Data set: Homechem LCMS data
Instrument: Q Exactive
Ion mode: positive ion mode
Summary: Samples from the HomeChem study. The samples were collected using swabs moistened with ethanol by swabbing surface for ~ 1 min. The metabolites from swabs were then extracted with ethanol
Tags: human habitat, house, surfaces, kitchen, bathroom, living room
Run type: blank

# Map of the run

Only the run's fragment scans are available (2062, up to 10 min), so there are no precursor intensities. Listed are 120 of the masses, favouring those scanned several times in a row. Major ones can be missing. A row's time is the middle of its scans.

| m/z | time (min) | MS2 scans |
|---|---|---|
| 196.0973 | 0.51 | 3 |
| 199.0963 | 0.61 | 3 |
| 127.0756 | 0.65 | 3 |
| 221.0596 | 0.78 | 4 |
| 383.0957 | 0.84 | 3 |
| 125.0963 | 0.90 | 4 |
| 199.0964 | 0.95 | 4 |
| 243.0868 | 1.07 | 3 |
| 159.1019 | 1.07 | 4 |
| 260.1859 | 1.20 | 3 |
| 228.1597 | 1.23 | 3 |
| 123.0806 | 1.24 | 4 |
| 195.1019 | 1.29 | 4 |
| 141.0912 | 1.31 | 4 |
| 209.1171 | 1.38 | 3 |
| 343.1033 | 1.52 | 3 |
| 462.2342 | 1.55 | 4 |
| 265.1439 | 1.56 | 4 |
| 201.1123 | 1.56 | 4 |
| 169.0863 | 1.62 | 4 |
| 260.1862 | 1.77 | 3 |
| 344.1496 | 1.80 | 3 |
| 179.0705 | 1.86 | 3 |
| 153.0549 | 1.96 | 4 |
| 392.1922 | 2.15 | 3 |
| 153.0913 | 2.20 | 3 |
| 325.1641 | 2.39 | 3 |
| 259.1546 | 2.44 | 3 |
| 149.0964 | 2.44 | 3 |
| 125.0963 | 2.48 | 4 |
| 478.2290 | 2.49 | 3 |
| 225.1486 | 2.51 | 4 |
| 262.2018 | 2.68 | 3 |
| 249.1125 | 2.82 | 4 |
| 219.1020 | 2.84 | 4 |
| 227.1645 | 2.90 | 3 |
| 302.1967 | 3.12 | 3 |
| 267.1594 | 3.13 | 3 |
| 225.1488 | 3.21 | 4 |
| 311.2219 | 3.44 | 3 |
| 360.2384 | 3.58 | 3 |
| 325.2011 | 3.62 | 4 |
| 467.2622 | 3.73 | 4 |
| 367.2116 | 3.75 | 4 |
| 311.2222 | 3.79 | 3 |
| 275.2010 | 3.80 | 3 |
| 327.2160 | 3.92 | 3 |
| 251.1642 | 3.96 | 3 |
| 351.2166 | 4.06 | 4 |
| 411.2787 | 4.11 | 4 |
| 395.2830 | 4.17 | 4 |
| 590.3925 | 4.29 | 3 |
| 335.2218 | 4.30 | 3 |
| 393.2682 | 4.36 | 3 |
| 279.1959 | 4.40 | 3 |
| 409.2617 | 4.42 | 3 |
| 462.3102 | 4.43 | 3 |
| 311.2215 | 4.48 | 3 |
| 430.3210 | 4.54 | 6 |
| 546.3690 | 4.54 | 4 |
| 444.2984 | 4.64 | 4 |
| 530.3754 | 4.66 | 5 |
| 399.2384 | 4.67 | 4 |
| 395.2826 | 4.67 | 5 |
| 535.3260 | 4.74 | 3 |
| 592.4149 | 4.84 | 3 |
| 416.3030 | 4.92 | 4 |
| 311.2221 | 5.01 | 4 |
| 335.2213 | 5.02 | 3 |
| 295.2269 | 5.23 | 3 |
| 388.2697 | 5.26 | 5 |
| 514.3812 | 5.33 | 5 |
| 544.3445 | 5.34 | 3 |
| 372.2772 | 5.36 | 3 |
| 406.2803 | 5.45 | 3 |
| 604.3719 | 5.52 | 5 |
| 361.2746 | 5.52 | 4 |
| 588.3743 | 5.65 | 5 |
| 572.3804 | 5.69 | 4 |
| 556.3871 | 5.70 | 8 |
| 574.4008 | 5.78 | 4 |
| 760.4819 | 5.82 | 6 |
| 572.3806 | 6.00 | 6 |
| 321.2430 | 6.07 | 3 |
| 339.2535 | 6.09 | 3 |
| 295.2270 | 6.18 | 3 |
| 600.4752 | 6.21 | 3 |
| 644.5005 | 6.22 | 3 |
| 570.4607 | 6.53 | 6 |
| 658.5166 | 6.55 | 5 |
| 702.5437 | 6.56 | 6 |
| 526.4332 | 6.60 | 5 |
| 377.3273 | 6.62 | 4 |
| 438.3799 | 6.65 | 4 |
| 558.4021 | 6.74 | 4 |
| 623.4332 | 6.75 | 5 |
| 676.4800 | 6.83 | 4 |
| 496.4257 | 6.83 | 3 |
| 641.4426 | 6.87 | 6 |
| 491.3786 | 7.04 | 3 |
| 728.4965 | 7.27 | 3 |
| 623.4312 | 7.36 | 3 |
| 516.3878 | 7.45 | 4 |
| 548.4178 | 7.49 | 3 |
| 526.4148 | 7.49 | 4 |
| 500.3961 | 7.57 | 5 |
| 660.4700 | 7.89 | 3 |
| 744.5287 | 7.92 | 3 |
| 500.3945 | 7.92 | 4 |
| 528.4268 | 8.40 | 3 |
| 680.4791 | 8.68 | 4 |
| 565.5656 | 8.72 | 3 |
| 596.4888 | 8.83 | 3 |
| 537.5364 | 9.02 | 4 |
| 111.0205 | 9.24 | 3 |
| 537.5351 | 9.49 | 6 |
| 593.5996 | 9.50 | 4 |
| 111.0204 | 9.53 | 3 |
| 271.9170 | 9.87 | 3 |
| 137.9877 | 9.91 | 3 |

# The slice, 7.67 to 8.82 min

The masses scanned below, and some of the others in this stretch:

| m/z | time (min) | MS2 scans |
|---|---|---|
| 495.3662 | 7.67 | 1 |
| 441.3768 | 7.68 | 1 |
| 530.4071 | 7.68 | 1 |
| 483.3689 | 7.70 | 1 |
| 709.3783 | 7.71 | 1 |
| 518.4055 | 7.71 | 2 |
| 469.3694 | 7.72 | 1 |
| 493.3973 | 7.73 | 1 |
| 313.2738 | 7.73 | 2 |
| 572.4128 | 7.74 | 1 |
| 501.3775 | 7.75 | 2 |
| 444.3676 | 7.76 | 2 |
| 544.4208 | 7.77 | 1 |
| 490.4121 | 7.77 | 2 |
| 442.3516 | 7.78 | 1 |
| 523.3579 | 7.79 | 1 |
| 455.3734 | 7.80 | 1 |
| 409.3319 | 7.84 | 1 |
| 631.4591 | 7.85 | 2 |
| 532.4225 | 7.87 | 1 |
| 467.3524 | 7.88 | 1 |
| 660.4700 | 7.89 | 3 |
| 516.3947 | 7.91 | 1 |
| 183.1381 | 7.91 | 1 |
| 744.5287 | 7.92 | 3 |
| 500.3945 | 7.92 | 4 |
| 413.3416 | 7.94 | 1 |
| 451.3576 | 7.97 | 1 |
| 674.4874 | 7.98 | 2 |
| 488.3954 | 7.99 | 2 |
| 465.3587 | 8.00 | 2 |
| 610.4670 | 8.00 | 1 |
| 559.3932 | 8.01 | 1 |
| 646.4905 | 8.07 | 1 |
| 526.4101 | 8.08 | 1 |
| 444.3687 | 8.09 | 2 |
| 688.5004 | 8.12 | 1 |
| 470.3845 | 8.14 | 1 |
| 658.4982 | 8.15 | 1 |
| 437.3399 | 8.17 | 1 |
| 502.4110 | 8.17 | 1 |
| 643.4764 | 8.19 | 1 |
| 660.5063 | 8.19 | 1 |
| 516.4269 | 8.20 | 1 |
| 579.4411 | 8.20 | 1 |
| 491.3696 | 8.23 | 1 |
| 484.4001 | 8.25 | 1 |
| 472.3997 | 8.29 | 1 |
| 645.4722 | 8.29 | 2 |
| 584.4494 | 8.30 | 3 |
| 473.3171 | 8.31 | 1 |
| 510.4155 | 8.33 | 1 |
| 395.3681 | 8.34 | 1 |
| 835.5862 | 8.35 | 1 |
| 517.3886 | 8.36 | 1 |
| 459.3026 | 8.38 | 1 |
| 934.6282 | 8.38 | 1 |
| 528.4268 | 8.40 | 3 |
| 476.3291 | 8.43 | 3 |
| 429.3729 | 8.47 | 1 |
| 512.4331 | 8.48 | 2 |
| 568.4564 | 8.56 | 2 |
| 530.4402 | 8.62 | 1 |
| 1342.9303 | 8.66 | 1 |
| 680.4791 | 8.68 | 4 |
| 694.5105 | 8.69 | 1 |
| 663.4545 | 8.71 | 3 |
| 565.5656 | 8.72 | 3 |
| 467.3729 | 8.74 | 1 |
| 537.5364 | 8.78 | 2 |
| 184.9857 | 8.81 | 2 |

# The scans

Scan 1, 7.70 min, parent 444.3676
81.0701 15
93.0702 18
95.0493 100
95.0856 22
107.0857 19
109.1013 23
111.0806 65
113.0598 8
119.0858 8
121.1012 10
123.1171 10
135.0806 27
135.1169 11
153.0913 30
Tentative composition C23H51NNaO5+. This ion alone may not settle the call. (p = 0.72).
Assigned peaks:
- 81.0701 C6H9+
- 93.0702 C7H9+
- 95.0493 C6H7O+
- 95.0856 C7H11+
- 107.0857 C8H11+
- 109.1013 C8H13+
- 111.0806 C7H11O+
- 113.0598 C6H9O2+
- 119.0858 C9H11+
- 123.1171 C9H15+
- 135.1169 C10H15+
- 153.0913 C9H13O2+

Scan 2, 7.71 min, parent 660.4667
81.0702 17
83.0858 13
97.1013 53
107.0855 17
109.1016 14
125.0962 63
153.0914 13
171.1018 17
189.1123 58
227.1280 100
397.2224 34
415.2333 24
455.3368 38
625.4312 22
Likely formula C35H62O10 ([M+NH4]+, ion C35H66NO10+). (p = 0.96).
Assigned peaks:
- 81.0702 C6H9+
- 83.0858 C6H11+
- 97.1013 C7H13+
- 107.0855 C8H11+
- 109.1016 C8H13+
- 153.0914 C9H13O2+
- 171.1018 C9H15O3+
- 189.1123 C9H17O4+
- 227.1280 C12H19O4+
- 415.2333 C21H35O8+
- 455.3368 C26H47O6+
- 625.4312 C35H61O9+ loss of H2O + NH3

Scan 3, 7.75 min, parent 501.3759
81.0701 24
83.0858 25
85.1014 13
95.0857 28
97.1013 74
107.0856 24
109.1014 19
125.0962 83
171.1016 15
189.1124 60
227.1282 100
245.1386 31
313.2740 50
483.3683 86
Tentative composition C28H53O7+.
Assigned peaks:
- 81.0701 C6H9+
- 83.0858 C6H11+
- 85.1014 C6H13+
- 95.0857 C7H11+
- 97.1013 C7H13+
- 107.0856 C8H11+
- 109.1014 C8H13+
- 171.1016 C9H15O3+
- 189.1124 C9H17O4+
- 227.1282 C12H19O4+
- 245.1386 C12H21O5+
- 313.2740 C19H37O3+ loss of C9H16O4
- 483.3683 C28H51O6+ loss of H2O

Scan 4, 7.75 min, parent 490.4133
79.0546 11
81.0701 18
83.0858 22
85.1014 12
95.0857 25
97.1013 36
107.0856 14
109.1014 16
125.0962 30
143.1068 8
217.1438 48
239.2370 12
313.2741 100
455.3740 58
Tentative composition C27H56NO6+.
Assigned peaks:
- 79.0546 C6H7+
- 81.0701 C6H9+
- 83.0858 C6H11+
- 85.1014 C6H13+
- 95.0857 C7H11+
- 97.1013 C7H13+
- 107.0856 C8H11+
- 109.1014 C8H13+
- 143.1068 C8H15O2+
- 217.1438 C11H21O4+
- 239.2370 C16H31O+
- 313.2741 C19H37O3+ loss of C8H19NO3
- 455.3740 C27H51O5+ loss of H2O + NH3

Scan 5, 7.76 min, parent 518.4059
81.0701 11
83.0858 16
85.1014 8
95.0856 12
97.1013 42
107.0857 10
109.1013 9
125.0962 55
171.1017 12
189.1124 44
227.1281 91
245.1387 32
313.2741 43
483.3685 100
Tentative composition C28H56NO7+.
Assigned peaks:
- 81.0701 C6H9+
- 83.0858 C6H11+
- 85.1014 C6H13+
- 95.0856 C7H11+
- 97.1013 C7H13+
- 107.0857 C8H11+
- 109.1013 C8H13+
- 171.1017 C9H15O3+
- 189.1124 C9H17O4+
- 227.1281 C12H19O4+
- 245.1387 C12H21O5+
- 313.2741 C19H37O3+
- 483.3685 C28H51O6+ loss of H2O + NH3

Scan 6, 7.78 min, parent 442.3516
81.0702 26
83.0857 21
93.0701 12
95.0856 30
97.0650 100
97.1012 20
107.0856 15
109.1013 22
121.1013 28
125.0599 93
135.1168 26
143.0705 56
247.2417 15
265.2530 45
Likely formula C25H44O5 ([M+NH4]+, ion C25H48NO5+). (p = 0.99).
Assigned peaks:
- 81.0702 C6H9+
- 83.0857 C6H11+
- 93.0701 C7H9+
- 95.0856 C7H11+
- 97.0650 C6H9O+
- 97.1012 C7H13+
- 107.0856 C8H11+
- 109.1013 C8H13+
- 125.0599 C7H9O2+
- 135.1168 C10H15+
- 143.0705 C7H11O3+
- 247.2417 C18H31+ loss of C7H17NO5
- 265.2530 C18H33O+ loss of C7H15NO4

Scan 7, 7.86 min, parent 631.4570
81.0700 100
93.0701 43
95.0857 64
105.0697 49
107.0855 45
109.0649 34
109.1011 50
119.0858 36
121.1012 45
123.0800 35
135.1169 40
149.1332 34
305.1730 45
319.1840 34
Tentative composition C38H63O7+. A better scan would help confirm this. (p = 0.71).
Assigned peaks:
- 81.0700 C6H9+
- 93.0701 C7H9+
- 95.0857 C7H11+
- 105.0697 C8H9+
- 107.0855 C8H11+
- 109.0649 C7H9O+
- 109.1011 C8H13+
- 119.0858 C9H11+
- 135.1169 C10H15+
- 149.1332 C11H17+

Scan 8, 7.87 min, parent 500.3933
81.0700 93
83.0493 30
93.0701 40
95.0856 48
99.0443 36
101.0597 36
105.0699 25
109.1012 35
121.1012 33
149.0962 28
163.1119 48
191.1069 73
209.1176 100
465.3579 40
Likely formula C28H50O6 ([M+NH4]+, ion C28H54NO6+). (p = 0.76).
Assigned peaks:
- 81.0700 C6H9+
- 83.0493 C5H7O+
- 93.0701 C7H9+
- 95.0856 C7H11+
- 99.0443 C5H7O2+
- 101.0597 C5H9O2+
- 105.0699 C8H9+
- 109.1012 C8H13+
- 163.1119 C11H15O+
- 191.1069 C12H15O2+
- 209.1176 C12H17O3+
- 465.3579 C28H49O5+ loss of H2O + NH3

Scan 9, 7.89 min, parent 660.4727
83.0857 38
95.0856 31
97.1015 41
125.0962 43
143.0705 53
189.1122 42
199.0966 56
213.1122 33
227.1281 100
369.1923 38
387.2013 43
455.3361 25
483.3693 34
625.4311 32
Tentative composition C35H66NO10+.
Assigned peaks:
- 83.0857 C6H11+
- 95.0856 C7H11+
- 97.1015 C7H13+
- 143.0705 C7H11O3+
- 189.1122 C9H17O4+
- 199.0966 C10H15O4+
- 213.1122 C11H17O4+
- 227.1281 C12H19O4+
- 387.2013 C19H31O8+
- 455.3361 C26H47O6+
- 483.3693 C28H51O6+ loss of C7H15NO4
- 625.4311 C35H61O9+ loss of H2O + NH3

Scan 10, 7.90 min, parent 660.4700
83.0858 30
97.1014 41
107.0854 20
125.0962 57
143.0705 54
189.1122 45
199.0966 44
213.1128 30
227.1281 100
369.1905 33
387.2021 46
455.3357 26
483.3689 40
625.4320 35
Tentative composition C35H66NO10+.
Assigned peaks:
- 83.0858 C6H11+
- 97.1014 C7H13+
- 107.0854 C8H11+
- 143.0705 C7H11O3+
- 189.1122 C9H17O4+
- 199.0966 C10H15O4+
- 213.1128 C11H17O4+
- 227.1281 C12H19O4+
- 387.2021 C19H31O8+
- 455.3357 C26H47O6+
- 483.3689 C28H51O6+ loss of C7H15NO4
- 625.4320 C35H61O9+ loss of H2O + NH3

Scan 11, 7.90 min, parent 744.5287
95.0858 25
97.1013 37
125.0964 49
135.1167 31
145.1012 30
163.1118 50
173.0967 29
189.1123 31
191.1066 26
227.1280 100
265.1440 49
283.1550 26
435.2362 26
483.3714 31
Tentative composition C40H74NO11+.
Assigned peaks:
- 95.0858 C7H11+
- 97.1013 C7H13+
- 135.1167 C10H15+
- 163.1118 C11H15O+
- 173.0967 C12H13O+
- 189.1123 C9H17O4+
- 191.1066 C12H15O2+
- 227.1280 C12H19O4+
- 265.1440 C15H21O4+
- 283.1550 C15H23O5+

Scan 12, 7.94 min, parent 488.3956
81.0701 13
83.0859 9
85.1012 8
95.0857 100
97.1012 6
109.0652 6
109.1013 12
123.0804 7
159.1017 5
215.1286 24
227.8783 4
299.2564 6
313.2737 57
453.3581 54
Tentative composition C27H54NO6+.
Assigned peaks:
- 81.0701 C6H9+
- 83.0859 C6H11+
- 85.1012 C6H13+
- 95.0857 C7H11+
- 97.1012 C7H13+
- 109.0652 C7H9O+
- 109.1013 C8H13+
- 159.1017 C8H15O3+
- 215.1286 C11H19O4+
- 313.2737 C19H37O3+ loss of C8H17NO3
- 453.3581 C27H49O5+ loss of H2O + NH3

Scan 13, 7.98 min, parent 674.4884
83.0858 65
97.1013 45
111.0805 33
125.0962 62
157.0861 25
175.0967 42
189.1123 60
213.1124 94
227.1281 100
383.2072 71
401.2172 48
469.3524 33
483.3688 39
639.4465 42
Tentative composition C36H68NO10+.
Assigned peaks:
- 83.0858 C6H11+
- 97.1013 C7H13+
- 111.0805 C7H11O+
- 157.0861 C8H13O3+
- 175.0967 C8H15O4+
- 189.1123 C9H17O4+
- 213.1124 C11H17O4+
- 227.1281 C12H19O4+
- 401.2172 C20H33O8+
- 469.3524 C27H49O6+
- 483.3688 C28H51O6+ loss of C8H17NO4
- 639.4465 C36H63O9+ loss of H2O + NH3

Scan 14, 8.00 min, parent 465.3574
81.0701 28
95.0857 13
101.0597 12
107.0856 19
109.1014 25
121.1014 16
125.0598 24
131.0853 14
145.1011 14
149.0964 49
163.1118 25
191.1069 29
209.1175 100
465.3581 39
Elutes with scan 8, and the two masses fit one molecule, C28H50O6, as [M+NH4]+ there and [M+H-H2O]+ here. The ion is then C28H49O5+.
Assigned peaks:
- 81.0701 C6H9+
- 95.0857 C7H11+
- 101.0597 C5H9O2+
- 107.0856 C8H11+
- 109.1014 C8H13+
- 125.0598 C7H9O2+
- 131.0853 C10H11+
- 163.1118 C11H15O+
- 191.1069 C12H15O2+
- 209.1175 C12H17O3+
- 465.3581 C28H49O5+ (precursor)

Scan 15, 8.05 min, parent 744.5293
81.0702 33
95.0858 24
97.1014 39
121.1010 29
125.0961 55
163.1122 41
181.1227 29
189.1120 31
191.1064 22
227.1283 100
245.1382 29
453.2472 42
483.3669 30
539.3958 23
Tentative composition C40H74NO11+.
Assigned peaks:
- 81.0702 C6H9+
- 95.0858 C7H11+
- 97.1014 C7H13+
- 163.1122 C11H15O+
- 181.1227 C11H17O2+
- 189.1120 C9H17O4+
- 191.1064 C12H15O2+
- 227.1283 C12H19O4+
- 245.1382 C12H21O5+
- 483.3669 C28H51O6+
- 539.3958 C31H55O7+

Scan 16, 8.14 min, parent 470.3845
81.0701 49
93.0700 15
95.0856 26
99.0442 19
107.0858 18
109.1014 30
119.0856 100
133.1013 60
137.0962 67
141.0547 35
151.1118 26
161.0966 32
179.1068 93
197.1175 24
Tentative composition C27H52NO5+. (p = 0.77).
Assigned peaks:
- 81.0701 C6H9+
- 93.0700 C7H9+
- 95.0856 C7H11+
- 99.0442 C5H7O2+
- 107.0858 C8H11+
- 109.1014 C8H13+
- 119.0856 C9H11+
- 137.0962 C9H13O+
- 141.0547 C7H9O3+
- 151.1118 C10H15O+
- 161.0966 C11H13O+
- 179.1068 C11H15O2+
- 197.1175 C11H17O3+

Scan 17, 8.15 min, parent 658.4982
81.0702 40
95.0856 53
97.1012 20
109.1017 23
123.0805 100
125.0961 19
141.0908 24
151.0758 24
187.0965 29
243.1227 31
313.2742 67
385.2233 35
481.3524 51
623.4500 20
By mass alone: 109.1017 C8H13+, 97.1012 C7H13+, 95.0856 C7H11+, 81.0702 C6H9+. No confident formula. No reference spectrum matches.

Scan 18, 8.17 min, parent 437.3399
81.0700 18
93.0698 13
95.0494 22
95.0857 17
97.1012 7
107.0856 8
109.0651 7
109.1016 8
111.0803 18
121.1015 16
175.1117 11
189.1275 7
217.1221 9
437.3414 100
The ion is C30H45O2+. A better scan would help confirm this. (p = 0.92).
Assigned peaks:
- 81.0700 C6H9+
- 93.0698 C7H9+
- 95.0494 C6H7O+
- 95.0857 C7H11+
- 97.1012 C7H13+
- 107.0856 C8H11+
- 109.0651 C7H9O+
- 109.1016 C8H13+
- 111.0803 C7H11O+
- 175.1117 C12H15O+
- 189.1275 C13H17O+
- 217.1221 C14H17O2+
- 437.3414 C30H45O2+ (precursor)

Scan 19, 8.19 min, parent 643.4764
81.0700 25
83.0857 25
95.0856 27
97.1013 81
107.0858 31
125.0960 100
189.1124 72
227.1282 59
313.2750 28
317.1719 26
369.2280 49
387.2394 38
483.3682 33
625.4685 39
Likely formula C36H66O9 ([M+H]+, ion C36H67O9+). (p = 0.98).
Assigned peaks:
- 81.0700 C6H9+
- 83.0857 C6H11+
- 95.0856 C7H11+
- 97.1013 C7H13+
- 107.0858 C8H11+
- 189.1124 C9H17O4+
- 227.1282 C12H19O4+
- 313.2750 C19H37O3+
- 369.2280 C20H33O6+
- 387.2394 C20H35O7+
- 483.3682 C28H51O6+ loss of C8H16O3
- 625.4685 C36H65O8+ loss of H2O

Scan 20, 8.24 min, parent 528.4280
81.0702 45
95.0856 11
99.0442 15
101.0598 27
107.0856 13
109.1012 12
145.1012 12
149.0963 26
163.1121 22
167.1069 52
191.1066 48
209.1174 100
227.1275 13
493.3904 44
Likely formula C30H54O6 ([M+NH4]+, ion C30H58NO6+). A better scan would help confirm this. (p = 0.87).
Assigned peaks:
- 81.0702 C6H9+
- 95.0856 C7H11+
- 99.0442 C5H7O2+
- 101.0598 C5H9O2+
- 107.0856 C8H11+
- 109.1012 C8H13+
- 163.1121 C11H15O+
- 167.1069 C10H15O2+
- 191.1066 C12H15O2+
- 209.1174 C12H17O3+
- 227.1275 C12H19O4+
- 493.3904 C30H53O5+ loss of H2O + NH3

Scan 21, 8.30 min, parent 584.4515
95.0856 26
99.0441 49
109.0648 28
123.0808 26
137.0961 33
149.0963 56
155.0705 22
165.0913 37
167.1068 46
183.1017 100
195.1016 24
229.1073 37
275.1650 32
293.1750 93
Tentative composition C33H62NO7+. (p = 0.56).
Assigned peaks:
- 95.0856 C7H11+
- 99.0441 C5H7O2+
- 109.0648 C7H9O+
- 137.0961 C9H13O+
- 155.0705 C8H11O3+
- 165.0913 C10H13O2+
- 167.1068 C10H15O2+
- 183.1017 C10H15O3+
- 195.1016 C11H15O3+
- 229.1073 C11H17O5+
- 275.1650 C17H23O3+
- 293.1750 C17H25O4+

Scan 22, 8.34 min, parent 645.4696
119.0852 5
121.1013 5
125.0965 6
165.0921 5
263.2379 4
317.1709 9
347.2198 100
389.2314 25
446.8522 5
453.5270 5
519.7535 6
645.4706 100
By mass alone: 119.0852 C9H11+. No confident formula. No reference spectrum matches.

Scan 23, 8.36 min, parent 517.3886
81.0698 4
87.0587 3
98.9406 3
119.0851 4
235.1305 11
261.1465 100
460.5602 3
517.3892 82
Likely formula C30H54O5 ([M+Na]+, ion C30H54NaO5+). (p = 0.98).
Assigned peaks:
- 81.0698 C6H9+
- 119.0851 C9H11+
- 235.1305 C12H20NaO3+
- 261.1465 C14H22NaO3+
- 517.3892 C30H54NaO5+ (precursor)

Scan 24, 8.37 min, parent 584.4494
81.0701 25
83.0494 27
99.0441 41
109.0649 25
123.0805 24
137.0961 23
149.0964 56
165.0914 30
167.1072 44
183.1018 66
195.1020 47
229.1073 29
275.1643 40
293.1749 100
Tentative composition C33H62NO7+. (p = 0.58).
Assigned peaks:
- 81.0701 C6H9+
- 83.0494 C5H7O+
- 99.0441 C5H7O2+
- 109.0649 C7H9O+
- 137.0961 C9H13O+
- 165.0914 C10H13O2+
- 167.1072 C10H15O2+
- 183.1018 C10H15O3+
- 195.1020 C11H15O3+
- 229.1073 C11H17O5+
- 275.1643 C17H23O3+
- 293.1749 C17H25O4+

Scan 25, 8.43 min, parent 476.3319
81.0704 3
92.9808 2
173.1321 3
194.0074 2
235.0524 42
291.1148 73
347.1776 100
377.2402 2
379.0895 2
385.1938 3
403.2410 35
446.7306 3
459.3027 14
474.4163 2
[M+NH4]+ of C28H43O3P; best candidate, uncertain: bis(2,4-ditert-butylphenyl) hydrogen phosphite, CC(C)(C)c1ccc(OP(O)Oc2ccc(C(C)(C)C)cc2C(C)(C)C)c(C(C)(C)C)c1. (p = 0.56).
Structure candidates for C28H43O3P [M+NH4]+, most likely first:
- 0.56 bis(2,4-ditert-butylphenyl) hydrogen phosphite, CC(C)(C)c1ccc(OP(O)Oc2ccc(C(C)(C)C)cc2C(C)(C)C)c(C(C)(C)C)c1
- 0.44 something else
Assigned peaks:
- 235.0524 C12H12O3P+
- 291.1148 C16H20O3P+ loss of C12H27N
- 347.1776 C20H28O3P+ loss of C8H19N
- 403.2410 C24H36O3P+ loss of C4H11N
- 459.3027 C28H44O3P+ loss of NH3

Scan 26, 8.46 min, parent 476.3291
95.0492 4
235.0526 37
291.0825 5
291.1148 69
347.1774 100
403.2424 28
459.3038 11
[M+NH4]+ of C28H43O3P; best candidate, uncertain: bis(2,4-ditert-butylphenyl) hydrogen phosphite, CC(C)(C)c1ccc(OP(O)Oc2ccc(C(C)(C)C)cc2C(C)(C)C)c(C(C)(C)C)c1. (p = 0.57). Likely class: Benzene and substituted derivatives.
Structure candidates for C28H43O3P [M+NH4]+, most likely first:
- 0.57 bis(2,4-ditert-butylphenyl) hydrogen phosphite, CC(C)(C)c1ccc(OP(O)Oc2ccc(C(C)(C)C)cc2C(C)(C)C)c(C(C)(C)C)c1
- 0.43 something else
Assigned peaks:
- 235.0526 C12H12O3P+
- 291.1148 C16H20O3P+ loss of C12H27N
- 347.1774 C20H28O3P+ loss of C8H19N
- 459.3038 C28H44O3P+ loss of NH3

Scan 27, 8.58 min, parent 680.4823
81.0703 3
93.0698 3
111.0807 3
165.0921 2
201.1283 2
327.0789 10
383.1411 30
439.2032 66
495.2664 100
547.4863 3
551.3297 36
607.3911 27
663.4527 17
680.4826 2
[M+NH4]+ of C42H63O4P, probably Tris(2,4-di-tert-butylphenyl)phosphate, CC(C)(C)c1ccc(OP(=O)(Oc2ccc(C(C)(C)C)cc2C(C)(C)C)Oc2ccc(C(C)(C)C)cc2C(C)(C)C)c(C(C)(C)C)c1. (p = 0.83).
Structure candidates for C42H63O4P [M+NH4]+, most likely first:
- 0.83 Tris(2,4-di-tert-butylphenyl)phosphate, CC(C)(C)c1ccc(OP(=O)(Oc2ccc(C(C)(C)C)cc2C(C)(C)C)Oc2ccc(C(C)(C)C)cc2C(C)(C)C)c(C(C)(C)C)c1
- 0.17 something else
Assigned peaks:
- 327.0789 C18H16O4P+
- 383.1411 C22H24O4P+
- 439.2032 C26H32O4P+
- 495.2664 C30H40O4P+ loss of C12H27N
- 551.3297 C34H48O4P+ loss of C8H19N
- 607.3911 C38H56O4P+ loss of C4H11N
- 663.4527 C42H64O4P+ loss of NH3
- 680.4826 C42H67NO4P+ (precursor)

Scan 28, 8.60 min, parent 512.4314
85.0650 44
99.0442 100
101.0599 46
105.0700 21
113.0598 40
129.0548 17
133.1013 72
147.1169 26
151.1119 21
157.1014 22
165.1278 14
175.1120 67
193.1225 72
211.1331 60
Likely formula C30H54O5 ([M+NH4]+, ion C30H58NO5+). (p = 0.78).
Assigned peaks:
- 85.0650 C5H9O+
- 99.0442 C5H7O2+
- 101.0599 C5H9O2+
- 105.0700 C8H9+
- 113.0598 C6H9O2+
- 129.0548 C6H9O3+
- 151.1119 C10H15O+
- 157.1014 C12H13+
- 165.1278 C11H17O+
- 175.1120 C12H15O+
- 193.1225 C12H17O2+
- 211.1331 C12H19O3+

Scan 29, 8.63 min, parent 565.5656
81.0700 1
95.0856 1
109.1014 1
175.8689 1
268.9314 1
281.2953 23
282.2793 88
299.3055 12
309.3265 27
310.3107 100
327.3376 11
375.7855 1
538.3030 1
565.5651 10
Likely N-[2-(hexadecanoylamino)ethyl]octadecanamide, CCCCCCCCCCCCCCCCCC(=O)NCCNC(=O)CCCCCCCCCCCCCCC or a close isomer (C36H72N2O2, [M+H]+). (p = 0.73).
Assigned peaks:
- 281.2953 C18H37N2+
- 282.2793 C18H36NO+
- 299.3055 C18H39N2O+
- 309.3265 C20H41N2+
- 310.3107 C20H40NO+
- 327.3376 C20H43N2O+
- 565.5651 C36H73N2O2+ (precursor)

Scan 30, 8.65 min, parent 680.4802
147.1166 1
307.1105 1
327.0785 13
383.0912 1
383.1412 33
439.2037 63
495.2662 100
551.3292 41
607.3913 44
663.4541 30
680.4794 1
[M+NH4]+ of C42H63O4P, probably Tris(2,4-di-tert-butylphenyl)phosphate, CC(C)(C)c1ccc(OP(=O)(Oc2ccc(C(C)(C)C)cc2C(C)(C)C)Oc2ccc(C(C)(C)C)cc2C(C)(C)C)c(C(C)(C)C)c1. (p = 0.84). Likely class: Organic phosphoric acids and derivatives.
Structure candidates for C42H63O4P [M+NH4]+, most likely first:
- 0.84 Tris(2,4-di-tert-butylphenyl)phosphate, CC(C)(C)c1ccc(OP(=O)(Oc2ccc(C(C)(C)C)cc2C(C)(C)C)Oc2ccc(C(C)(C)C)cc2C(C)(C)C)c(C(C)(C)C)c1
- 0.16 something else
Assigned peaks:
- 327.0785 C18H16O4P+
- 383.1412 C22H24O4P+
- 439.2037 C26H32O4P+
- 495.2662 C30H40O4P+ loss of C12H27N
- 551.3292 C34H48O4P+ loss of C8H19N
- 607.3913 C38H56O4P+ loss of C4H11N
- 663.4541 C42H64O4P+ loss of NH3
- 680.4794 C42H67NO4P+ (precursor)

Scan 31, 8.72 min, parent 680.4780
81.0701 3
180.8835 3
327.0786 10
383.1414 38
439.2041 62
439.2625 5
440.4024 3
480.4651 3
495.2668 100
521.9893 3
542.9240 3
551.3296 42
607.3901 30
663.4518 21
[M+NH4]+ of C42H63O4P, probably Tris(2,4-di-tert-butylphenyl)phosphate, CC(C)(C)c1ccc(OP(=O)(Oc2ccc(C(C)(C)C)cc2C(C)(C)C)Oc2ccc(C(C)(C)C)cc2C(C)(C)C)c(C(C)(C)C)c1. (p = 0.83). Likely class: Organic phosphoric acids and derivatives.
Structure candidates for C42H63O4P [M+NH4]+, most likely first:
- 0.83 Tris(2,4-di-tert-butylphenyl)phosphate, CC(C)(C)c1ccc(OP(=O)(Oc2ccc(C(C)(C)C)cc2C(C)(C)C)Oc2ccc(C(C)(C)C)cc2C(C)(C)C)c(C(C)(C)C)c1
- 0.17 something else
Assigned peaks:
- 327.0786 C18H16O4P+
- 383.1414 C22H24O4P+
- 439.2041 C26H32O4P+
- 495.2668 C30H40O4P+ loss of C12H27N
- 551.3296 C34H48O4P+ loss of C8H19N
- 607.3901 C38H56O4P+ loss of C4H11N
- 663.4518 C42H64O4P+ loss of NH3

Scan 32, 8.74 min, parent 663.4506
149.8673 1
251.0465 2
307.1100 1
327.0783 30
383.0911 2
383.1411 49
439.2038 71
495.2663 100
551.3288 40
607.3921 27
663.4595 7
Appears at about the same time as scan 27, and the two masses fit one molecule, C42H63O4P, as [M+NH4]+ there and [M+H]+ here. That would make the ion C42H64O4P+.
Assigned peaks:
- 327.0783 C18H16O4P+
- 383.1411 C22H24O4P+
- 439.2038 C26H32O4P+
- 495.2663 C30H40O4P+ loss of C12H24
- 551.3288 C34H48O4P+ loss of C8H16
- 607.3921 C38H56O4P+ loss of C4H8
- 663.4595 C42H64O4P+ (precursor)

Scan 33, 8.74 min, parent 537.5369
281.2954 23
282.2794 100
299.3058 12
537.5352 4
Likely N-[2-(hexadecanoylamino)ethyl]hexadecanamide, CCCCCCCCCCCCCCCC(=O)NCCNC(=O)CCCCCCCCCCCCCCC or a close isomer (C34H68N2O2, [M+H]+). (p = 0.73). Likely class: Fatty Acyls.
Assigned peaks:
- 281.2954 C18H37N2+
- 282.2794 C18H36NO+
- 299.3058 C18H39N2O+
- 537.5352 C34H69N2O2+ (precursor)

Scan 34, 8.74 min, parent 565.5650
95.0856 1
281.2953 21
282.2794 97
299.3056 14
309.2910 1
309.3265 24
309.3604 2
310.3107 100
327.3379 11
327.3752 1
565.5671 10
Likely N-[2-(hexadecanoylamino)ethyl]octadecanamide, CCCCCCCCCCCCCCCCCC(=O)NCCNC(=O)CCCCCCCCCCCCCCC or a close isomer (C36H72N2O2, [M+H]+). (p = 0.73). Likely class: Fatty Acyls.
Assigned peaks:
- 281.2953 C18H37N2+
- 282.2794 C18H36NO+
- 299.3056 C18H39N2O+
- 309.3265 C20H41N2+
- 310.3107 C20H40NO+
- 327.3379 C20H43N2O+
- 565.5671 C36H73N2O2+ (precursor)

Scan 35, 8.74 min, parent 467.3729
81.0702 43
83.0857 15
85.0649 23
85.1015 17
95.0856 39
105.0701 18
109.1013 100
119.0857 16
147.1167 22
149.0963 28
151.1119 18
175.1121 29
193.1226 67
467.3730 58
C28H51O5+ fits the precursor's mass; [M+H]+ of C28H50O5. Structure not assigned.
Assigned peaks:
- 81.0702 C6H9+
- 83.0857 C6H11+
- 85.0649 C5H9O+
- 85.1015 C6H13+
- 95.0856 C7H11+
- 105.0701 C8H9+
- 109.1013 C8H13+
- 119.0857 C9H11+
- 151.1119 C10H15O+
- 175.1121 C12H15O+
- 193.1226 C12H17O2+
- 467.3730 C28H51O5+ (precursor)

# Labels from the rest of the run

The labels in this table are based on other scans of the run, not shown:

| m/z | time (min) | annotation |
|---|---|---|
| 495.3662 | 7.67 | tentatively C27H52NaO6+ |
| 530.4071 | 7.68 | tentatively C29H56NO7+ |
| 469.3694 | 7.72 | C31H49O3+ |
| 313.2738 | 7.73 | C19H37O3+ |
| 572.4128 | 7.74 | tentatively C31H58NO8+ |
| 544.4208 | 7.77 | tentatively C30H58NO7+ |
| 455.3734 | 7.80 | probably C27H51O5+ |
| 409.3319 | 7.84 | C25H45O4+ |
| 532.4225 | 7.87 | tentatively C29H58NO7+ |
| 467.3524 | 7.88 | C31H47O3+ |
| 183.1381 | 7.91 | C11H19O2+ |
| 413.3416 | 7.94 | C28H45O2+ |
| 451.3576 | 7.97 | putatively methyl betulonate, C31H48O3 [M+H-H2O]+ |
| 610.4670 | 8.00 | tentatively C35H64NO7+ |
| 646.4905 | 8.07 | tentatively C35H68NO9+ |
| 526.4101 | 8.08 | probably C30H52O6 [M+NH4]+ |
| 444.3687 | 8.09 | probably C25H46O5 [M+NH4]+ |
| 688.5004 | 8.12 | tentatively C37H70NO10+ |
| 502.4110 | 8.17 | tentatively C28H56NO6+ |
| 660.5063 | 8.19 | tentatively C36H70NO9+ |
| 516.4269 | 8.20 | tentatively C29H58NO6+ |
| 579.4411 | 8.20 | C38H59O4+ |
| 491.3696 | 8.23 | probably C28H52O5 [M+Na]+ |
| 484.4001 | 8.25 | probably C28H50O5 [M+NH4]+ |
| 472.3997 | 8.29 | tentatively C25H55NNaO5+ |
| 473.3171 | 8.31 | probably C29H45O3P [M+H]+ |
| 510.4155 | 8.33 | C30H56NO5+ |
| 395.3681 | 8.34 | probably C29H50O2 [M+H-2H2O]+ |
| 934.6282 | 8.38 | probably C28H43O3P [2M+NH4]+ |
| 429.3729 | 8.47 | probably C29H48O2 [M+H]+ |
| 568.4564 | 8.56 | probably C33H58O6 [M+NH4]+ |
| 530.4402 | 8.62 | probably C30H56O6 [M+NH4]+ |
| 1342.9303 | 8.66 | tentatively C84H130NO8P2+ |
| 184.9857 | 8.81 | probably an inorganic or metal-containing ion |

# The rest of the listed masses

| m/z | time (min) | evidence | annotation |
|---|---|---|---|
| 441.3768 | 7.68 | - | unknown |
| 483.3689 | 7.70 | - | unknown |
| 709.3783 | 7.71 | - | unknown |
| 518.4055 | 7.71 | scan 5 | tentatively C28H56NO7+ |
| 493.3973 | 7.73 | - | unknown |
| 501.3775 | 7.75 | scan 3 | tentatively C28H53O7+ |
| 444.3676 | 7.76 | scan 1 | tentatively C23H51NNaO5+ |
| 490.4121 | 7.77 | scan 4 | tentatively C27H56NO6+ |
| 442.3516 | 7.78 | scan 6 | probably C25H44O5 [M+NH4]+ |
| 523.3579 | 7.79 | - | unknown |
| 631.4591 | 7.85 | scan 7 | tentatively C38H63O7+ |
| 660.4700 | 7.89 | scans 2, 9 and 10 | probably C35H62O10 [M+NH4]+ |
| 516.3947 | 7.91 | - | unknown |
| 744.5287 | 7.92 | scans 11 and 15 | tentatively C40H74NO11+ |
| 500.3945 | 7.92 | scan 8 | probably C28H50O6 [M+NH4]+ |
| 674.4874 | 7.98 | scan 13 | tentatively C36H68NO10+ |
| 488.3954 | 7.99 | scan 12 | tentatively C27H54NO6+ |
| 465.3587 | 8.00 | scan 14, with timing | probably [M+H-H2O]+ of the molecule that gives 500.3945 (C28H50O6) |
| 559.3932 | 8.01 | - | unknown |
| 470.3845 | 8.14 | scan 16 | tentatively C27H52NO5+ |
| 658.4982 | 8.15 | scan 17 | unknown |
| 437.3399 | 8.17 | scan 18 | probably C30H45O2+ |
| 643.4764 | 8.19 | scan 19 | probably C36H66O9 [M+H]+ |
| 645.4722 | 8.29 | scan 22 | unknown |
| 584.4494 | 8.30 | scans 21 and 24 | tentatively C33H62NO7+ |
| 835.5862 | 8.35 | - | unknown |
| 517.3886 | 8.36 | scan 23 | probably C30H54O5 [M+Na]+ |
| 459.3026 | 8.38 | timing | probably [M+H]+ of the molecule that gives 476.3291 (C28H43O3P), usually a lab contaminant |
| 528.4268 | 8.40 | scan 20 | probably C30H54O6 [M+NH4]+ |
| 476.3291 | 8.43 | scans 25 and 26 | tentatively bis(2,4-ditert-butylphenyl) hydrogen phosphite, C28H43O3P [M+NH4]+, usually a lab contaminant |
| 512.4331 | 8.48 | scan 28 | probably C30H54O5 [M+NH4]+ |
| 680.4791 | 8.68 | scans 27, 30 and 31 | likely Tris(2,4-di-tert-butylphenyl)phosphate, C42H63O4P [M+NH4]+, usually a lab contaminant |
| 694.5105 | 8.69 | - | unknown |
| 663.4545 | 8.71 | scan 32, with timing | probably [M+H]+ of the molecule that gives 680.4791 (likely Tris(2,4-di-tert-butylphenyl)phosphate), usually a lab contaminant |
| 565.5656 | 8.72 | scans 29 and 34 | likely N-[2-(hexadecanoylamino)ethyl]octadecanamide or an isomer, C36H72N2O2 [M+H]+, usually a lab contaminant |
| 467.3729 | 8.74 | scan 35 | probably C28H50O5 [M+H]+ |
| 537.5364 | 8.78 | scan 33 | likely N-[2-(hexadecanoylamino)ethyl]hexadecanamide or an isomer, C34H68N2O2 [M+H]+, usually a lab contaminant |

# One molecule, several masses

- At 7.92 min, 2 masses probably come from one molecule, C28H50O6: 500.3945 [M+NH4]+ and 465.3587 [M+H-H2O]+.
- At 8.43 min, 2 masses probably come from one molecule, tentatively bis(2,4-ditert-butylphenyl) hydrogen phosphite (C28H43O3P), usually a lab contaminant: 476.3291 [M+NH4]+ and 459.3026 [M+H]+.
- At 8.68 min, 2 masses probably come from one molecule, likely Tris(2,4-di-tert-butylphenyl)phosphate (C42H63O4P), usually a lab contaminant: 680.4791 [M+NH4]+ and 663.4545 [M+H]+.